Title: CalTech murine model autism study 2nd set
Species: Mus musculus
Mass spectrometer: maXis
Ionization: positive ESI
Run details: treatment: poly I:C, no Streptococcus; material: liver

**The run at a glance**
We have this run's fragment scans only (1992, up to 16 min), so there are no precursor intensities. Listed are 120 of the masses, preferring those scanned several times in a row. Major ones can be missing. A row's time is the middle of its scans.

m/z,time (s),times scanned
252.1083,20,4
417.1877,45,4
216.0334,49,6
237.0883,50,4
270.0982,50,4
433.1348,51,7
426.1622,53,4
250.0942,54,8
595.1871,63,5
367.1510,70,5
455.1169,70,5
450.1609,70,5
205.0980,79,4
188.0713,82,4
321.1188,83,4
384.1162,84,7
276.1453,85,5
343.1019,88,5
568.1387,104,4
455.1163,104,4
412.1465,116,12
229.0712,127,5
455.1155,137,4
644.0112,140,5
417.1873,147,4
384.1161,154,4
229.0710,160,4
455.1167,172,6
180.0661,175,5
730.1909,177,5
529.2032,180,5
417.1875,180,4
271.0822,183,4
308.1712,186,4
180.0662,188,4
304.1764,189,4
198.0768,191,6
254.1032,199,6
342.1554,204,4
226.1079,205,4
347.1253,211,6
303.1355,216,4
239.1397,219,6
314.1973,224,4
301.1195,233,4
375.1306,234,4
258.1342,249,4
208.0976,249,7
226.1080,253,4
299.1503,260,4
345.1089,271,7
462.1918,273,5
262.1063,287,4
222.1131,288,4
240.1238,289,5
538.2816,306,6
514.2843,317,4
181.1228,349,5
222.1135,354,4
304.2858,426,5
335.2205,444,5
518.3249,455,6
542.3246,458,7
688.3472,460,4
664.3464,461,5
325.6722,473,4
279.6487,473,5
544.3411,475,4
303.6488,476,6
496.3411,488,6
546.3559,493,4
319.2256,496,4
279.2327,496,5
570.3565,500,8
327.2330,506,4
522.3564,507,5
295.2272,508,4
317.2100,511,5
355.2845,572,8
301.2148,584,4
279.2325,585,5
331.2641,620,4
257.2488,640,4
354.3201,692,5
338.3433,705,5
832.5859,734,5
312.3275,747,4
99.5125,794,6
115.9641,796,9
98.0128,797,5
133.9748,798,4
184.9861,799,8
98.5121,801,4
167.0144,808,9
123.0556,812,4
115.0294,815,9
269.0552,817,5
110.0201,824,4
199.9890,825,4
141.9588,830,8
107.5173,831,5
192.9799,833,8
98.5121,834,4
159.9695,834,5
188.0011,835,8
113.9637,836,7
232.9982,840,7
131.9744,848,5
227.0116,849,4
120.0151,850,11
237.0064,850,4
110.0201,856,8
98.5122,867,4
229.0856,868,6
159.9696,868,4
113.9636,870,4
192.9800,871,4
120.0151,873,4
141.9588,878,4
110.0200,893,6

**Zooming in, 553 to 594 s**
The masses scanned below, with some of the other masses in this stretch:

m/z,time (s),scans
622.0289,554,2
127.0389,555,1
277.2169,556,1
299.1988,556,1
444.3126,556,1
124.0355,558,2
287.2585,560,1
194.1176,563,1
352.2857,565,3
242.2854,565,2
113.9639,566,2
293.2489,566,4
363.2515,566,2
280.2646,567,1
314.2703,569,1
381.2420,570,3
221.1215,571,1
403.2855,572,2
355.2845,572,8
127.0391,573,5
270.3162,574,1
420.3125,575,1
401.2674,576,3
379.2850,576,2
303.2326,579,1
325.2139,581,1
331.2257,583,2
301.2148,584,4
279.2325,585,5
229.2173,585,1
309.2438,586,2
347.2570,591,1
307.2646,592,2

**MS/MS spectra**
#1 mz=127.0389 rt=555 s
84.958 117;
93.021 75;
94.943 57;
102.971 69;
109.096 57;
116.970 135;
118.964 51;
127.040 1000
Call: Likely inorganic or metal-containing ion. A better scan would help confirm this. Estimated probability 0.69.

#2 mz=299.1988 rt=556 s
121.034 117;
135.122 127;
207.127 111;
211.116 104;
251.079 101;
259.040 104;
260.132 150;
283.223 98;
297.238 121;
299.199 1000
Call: Composition C18H28NaO2+; not identified further. This ion alone may not settle the call.

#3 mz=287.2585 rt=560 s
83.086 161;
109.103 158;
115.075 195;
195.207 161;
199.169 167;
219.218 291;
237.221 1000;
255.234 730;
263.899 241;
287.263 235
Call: Ion formula probably C17H35O3+.

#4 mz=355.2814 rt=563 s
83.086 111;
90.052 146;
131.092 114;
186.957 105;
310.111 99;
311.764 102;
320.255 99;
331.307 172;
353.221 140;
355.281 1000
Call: Low-mass fragments fit 83.086 C6H11+.

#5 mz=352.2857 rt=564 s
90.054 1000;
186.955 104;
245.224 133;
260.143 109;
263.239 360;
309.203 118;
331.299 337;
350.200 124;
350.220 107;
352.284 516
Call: Composition C21H38NO3+; not identified further.

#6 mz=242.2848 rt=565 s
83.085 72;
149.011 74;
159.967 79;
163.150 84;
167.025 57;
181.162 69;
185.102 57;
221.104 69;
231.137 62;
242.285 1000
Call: Ion formula probably C16H36N+.

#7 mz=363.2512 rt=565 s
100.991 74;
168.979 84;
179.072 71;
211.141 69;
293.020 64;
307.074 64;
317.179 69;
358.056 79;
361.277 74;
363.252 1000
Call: Ion formula probably C20H36NaO4+. This ion alone may not settle the call.

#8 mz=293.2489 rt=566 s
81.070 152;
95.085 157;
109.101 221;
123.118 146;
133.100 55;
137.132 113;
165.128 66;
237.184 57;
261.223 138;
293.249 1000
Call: A weak lead: FA 18:3 methyl ester, C19H32O2, [M+H]+. Estimated probability 0.51.
Fragment ions:
293.249 C19H33O2+ precursor
261.223 C18H29O+ (CH4O lost)
165.128 C11H17O+
137.132 C10H17+
109.101 C8H13+
95.085 C7H11+
81.070 C6H9+

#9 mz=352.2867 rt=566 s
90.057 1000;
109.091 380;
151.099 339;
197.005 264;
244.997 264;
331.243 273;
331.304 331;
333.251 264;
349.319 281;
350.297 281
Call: Composition C21H38NO3+; not identified further. A better scan would help confirm this. Some main peaks are unassigned, so the spectrum may be mixed.

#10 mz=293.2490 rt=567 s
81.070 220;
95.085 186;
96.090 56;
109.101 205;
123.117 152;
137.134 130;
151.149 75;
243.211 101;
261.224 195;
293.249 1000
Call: A weak lead: FA 18:3 methyl ester, C19H32O2, [M+H]+. Estimated probability 0.52.
Fragment ions:
293.249 C19H33O2+ precursor
243.211 C18H27+
151.149 C11H19+
137.134 C10H17+
123.117 C9H15+
109.101 C8H13+
95.085 C7H11+
81.070 C6H9+

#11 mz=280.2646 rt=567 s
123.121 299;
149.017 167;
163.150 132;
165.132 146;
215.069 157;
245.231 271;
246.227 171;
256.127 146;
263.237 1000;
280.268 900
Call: Mass differences fit NH3 to 263.237. Formula candidates: C18H34NO+, score 0.30.

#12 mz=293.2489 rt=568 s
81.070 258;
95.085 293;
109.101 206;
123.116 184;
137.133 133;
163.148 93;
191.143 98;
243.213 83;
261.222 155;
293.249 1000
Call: A weak lead: FA 18:3 methyl ester, C19H32O2, [M+H]+. Estimated probability 0.51.
Fragment ions:
293.249 C19H33O2+ precursor
261.222 C18H29O+ (CH4O lost)
243.213 C18H27+
191.143 C13H19O+
163.148 C12H19+
137.133 C10H17+
123.116 C9H15+
109.101 C8H13+
95.085 C7H11+
81.070 C6H9+

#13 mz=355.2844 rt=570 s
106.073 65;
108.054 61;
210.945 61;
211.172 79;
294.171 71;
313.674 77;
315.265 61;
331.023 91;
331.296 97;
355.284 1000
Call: Composition C21H39O4+; not identified further. A better scan would help confirm this.

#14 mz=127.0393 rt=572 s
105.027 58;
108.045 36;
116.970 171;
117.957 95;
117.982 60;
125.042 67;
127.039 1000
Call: Ion formula probably C6H7O3+.

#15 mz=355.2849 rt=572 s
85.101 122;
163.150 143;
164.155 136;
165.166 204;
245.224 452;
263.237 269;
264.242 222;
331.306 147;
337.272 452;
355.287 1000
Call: Composition C21H39O4+; not identified further.

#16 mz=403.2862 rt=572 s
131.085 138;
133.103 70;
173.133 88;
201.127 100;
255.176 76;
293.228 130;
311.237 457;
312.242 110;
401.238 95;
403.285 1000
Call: Ion formula probably C25H39O4+. Estimated probability 0.83.
Fragment ions:
403.285 C25H39O4+ precursor
311.237 C22H31O+ (C3H8O3 lost)
293.228 C22H29+
255.176 C18H23O+
201.127 C14H17O+
173.133 C13H17+
131.085 C10H11+
Structure candidates for C25H38O4 [M+H]+, most likely first:
8% CCC(=O)OC1CCC2C3CCC45CC6(O)CC(CC(C6)C4(C)C3CCC12C)O5
4% COC(=O)CCC1CCC2C3C(C(=O)OC)CC4=CCCCC4(C)C3CCC12C
88% something else

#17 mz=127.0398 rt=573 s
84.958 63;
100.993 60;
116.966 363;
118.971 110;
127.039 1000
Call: Ion formula probably C6H7O3+. A better scan would help confirm this.

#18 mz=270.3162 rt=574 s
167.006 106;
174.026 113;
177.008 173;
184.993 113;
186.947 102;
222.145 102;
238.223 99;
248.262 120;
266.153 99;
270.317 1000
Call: Ion formula probably C18H40N+.

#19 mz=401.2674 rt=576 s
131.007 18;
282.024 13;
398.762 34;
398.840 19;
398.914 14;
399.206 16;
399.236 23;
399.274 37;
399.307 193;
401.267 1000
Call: Composition C23H38NaO4+; not identified further. This ion alone may not settle the call.

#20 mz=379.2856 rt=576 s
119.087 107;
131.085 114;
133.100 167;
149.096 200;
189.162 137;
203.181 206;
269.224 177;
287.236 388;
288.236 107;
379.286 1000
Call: A weak lead: MG 20:4, C23H38O4, [M+H]+.

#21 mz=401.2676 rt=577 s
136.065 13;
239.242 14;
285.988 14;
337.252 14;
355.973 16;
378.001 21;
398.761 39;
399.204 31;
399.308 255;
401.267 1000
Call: Appears at about the same time as scan 20, and the two masses fit one molecule, C23H38O4, as [M+H]+ there and [M+Na]+ here. So this ion is probably C23H38NaO4+.

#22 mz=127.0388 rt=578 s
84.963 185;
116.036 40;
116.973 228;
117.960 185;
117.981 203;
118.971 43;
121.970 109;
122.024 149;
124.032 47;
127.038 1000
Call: Ion formula probably C6H7O3+. A better scan would help confirm this.

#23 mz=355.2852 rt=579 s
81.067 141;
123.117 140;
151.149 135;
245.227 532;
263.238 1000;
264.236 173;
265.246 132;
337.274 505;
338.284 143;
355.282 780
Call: Mass differences fit H2O to 337.274. Formula candidates: C21H39O4+, score 0.95. Top candidate: [M+H]+ of C21H38O4. Assuming C21H39O4+: assigned ions: 337.274 C21H37O3+, 263.238 C18H31O+, 245.227 C18H29+, 151.149 C11H19+, 123.117 C9H15+.

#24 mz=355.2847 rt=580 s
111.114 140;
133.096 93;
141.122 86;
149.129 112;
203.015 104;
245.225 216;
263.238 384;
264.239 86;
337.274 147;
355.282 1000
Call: Mass differences fit H2O to 337.274.

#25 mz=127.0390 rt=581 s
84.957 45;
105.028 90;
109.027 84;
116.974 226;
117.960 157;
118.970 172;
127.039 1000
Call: Likely inorganic or metal-containing ion. Estimated probability 0.80.

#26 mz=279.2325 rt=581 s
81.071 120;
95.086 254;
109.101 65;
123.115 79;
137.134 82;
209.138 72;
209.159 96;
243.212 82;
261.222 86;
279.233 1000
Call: Composition C18H31O2+; not identified further.

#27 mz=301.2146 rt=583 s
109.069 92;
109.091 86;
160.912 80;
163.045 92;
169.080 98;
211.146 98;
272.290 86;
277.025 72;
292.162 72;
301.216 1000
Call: Composition C18H30NaO2+; not identified further. This ion alone may not settle the call.

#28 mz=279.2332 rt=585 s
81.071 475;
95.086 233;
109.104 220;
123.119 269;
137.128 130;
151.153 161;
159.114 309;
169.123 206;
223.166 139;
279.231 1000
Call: Composition C18H31O2+; not identified further.

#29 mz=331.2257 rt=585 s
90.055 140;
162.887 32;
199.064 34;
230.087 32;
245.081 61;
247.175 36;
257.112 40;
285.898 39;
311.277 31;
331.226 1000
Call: Composition C19H32NaO3+; not identified further. This ion alone may not settle the call.

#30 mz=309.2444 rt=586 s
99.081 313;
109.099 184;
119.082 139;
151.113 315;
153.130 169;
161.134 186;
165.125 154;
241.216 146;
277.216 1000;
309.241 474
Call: Ion formula probably C19H33O3+. Estimated probability 0.57.
Fragment ions:
309.241 C19H33O3+ precursor
277.216 C18H29O2+ (CH4O lost)
241.216 C15H29O2+ (C4H4O lost)
99.081 C6H11O+

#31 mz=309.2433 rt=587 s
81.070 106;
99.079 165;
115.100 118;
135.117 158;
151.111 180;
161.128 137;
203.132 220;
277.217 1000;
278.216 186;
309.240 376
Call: Composition C19H33O3+; not identified further. Estimated probability 0.97.
Fragment ions:
309.240 C19H33O3+ precursor
277.217 C18H29O2+ (CH4O lost)
151.111 C10H15O+
135.117 C10H15+
81.070 C6H9+

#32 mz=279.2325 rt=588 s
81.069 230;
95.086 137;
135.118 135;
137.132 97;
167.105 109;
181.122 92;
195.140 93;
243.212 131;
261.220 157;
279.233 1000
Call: Composition C18H31O2+; not identified further.

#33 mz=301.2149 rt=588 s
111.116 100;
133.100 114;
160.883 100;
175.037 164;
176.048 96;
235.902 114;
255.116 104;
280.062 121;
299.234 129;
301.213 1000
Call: Composition C18H30NaO2+; not identified further. This ion alone may not settle the call.

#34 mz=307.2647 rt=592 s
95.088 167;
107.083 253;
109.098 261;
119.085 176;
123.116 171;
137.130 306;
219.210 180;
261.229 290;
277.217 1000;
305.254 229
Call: Ion formula probably C20H35O2+. Some main peaks are unassigned, so the spectrum may be mixed.

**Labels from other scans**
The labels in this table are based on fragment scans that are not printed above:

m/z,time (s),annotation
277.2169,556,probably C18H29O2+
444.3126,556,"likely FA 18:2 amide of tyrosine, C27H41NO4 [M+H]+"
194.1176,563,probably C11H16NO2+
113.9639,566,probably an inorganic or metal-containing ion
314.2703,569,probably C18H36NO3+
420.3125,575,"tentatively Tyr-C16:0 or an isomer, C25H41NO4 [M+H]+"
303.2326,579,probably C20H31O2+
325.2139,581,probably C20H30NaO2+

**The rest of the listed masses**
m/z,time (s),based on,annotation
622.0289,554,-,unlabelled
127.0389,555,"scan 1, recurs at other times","probably an inorganic or metal-containing ion (perhaps background, or a peak's tail)"
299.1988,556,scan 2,probably C18H28NaO2+
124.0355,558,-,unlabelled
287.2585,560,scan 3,tentatively C17H35O3+
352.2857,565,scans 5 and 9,probably C21H38NO3+
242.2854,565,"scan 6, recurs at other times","tentatively C16H36N+ (perhaps background, or a peak's tail)"
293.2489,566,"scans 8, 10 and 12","tentatively FA 18:3 methyl ester, C19H32O2 [M+H]+"
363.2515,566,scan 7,tentatively C20H36NaO4+
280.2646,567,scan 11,unlabelled
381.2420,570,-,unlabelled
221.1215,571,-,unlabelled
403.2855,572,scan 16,tentatively C25H39O4+
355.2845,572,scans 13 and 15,probably C21H39O4+
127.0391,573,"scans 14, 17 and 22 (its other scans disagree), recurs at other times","tentatively C6H7O3+ (perhaps background, or a peak's tail)"
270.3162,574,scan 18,tentatively C18H40N+
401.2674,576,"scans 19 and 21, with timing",probably [M+Na]+ of the molecule that gives 379.2850 (tentatively MG 20:4)
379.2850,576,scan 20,"tentatively MG 20:4, C23H38O4 [M+H]+"
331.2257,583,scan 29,probably C19H32NaO3+
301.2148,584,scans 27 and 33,probably C18H30NaO2+
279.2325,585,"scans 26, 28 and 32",probably C18H31O2+
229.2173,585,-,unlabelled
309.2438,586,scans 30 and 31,tentatively C19H33O3+
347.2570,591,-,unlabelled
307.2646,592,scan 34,tentatively C20H35O2+ (the spectrum may be mixed)

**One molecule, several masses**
- At 576 s, 2 masses probably come from one molecule, tentatively MG 20:4 (C23H38O4): 379.2850 [M+H]+ and 401.2674 [M+Na]+.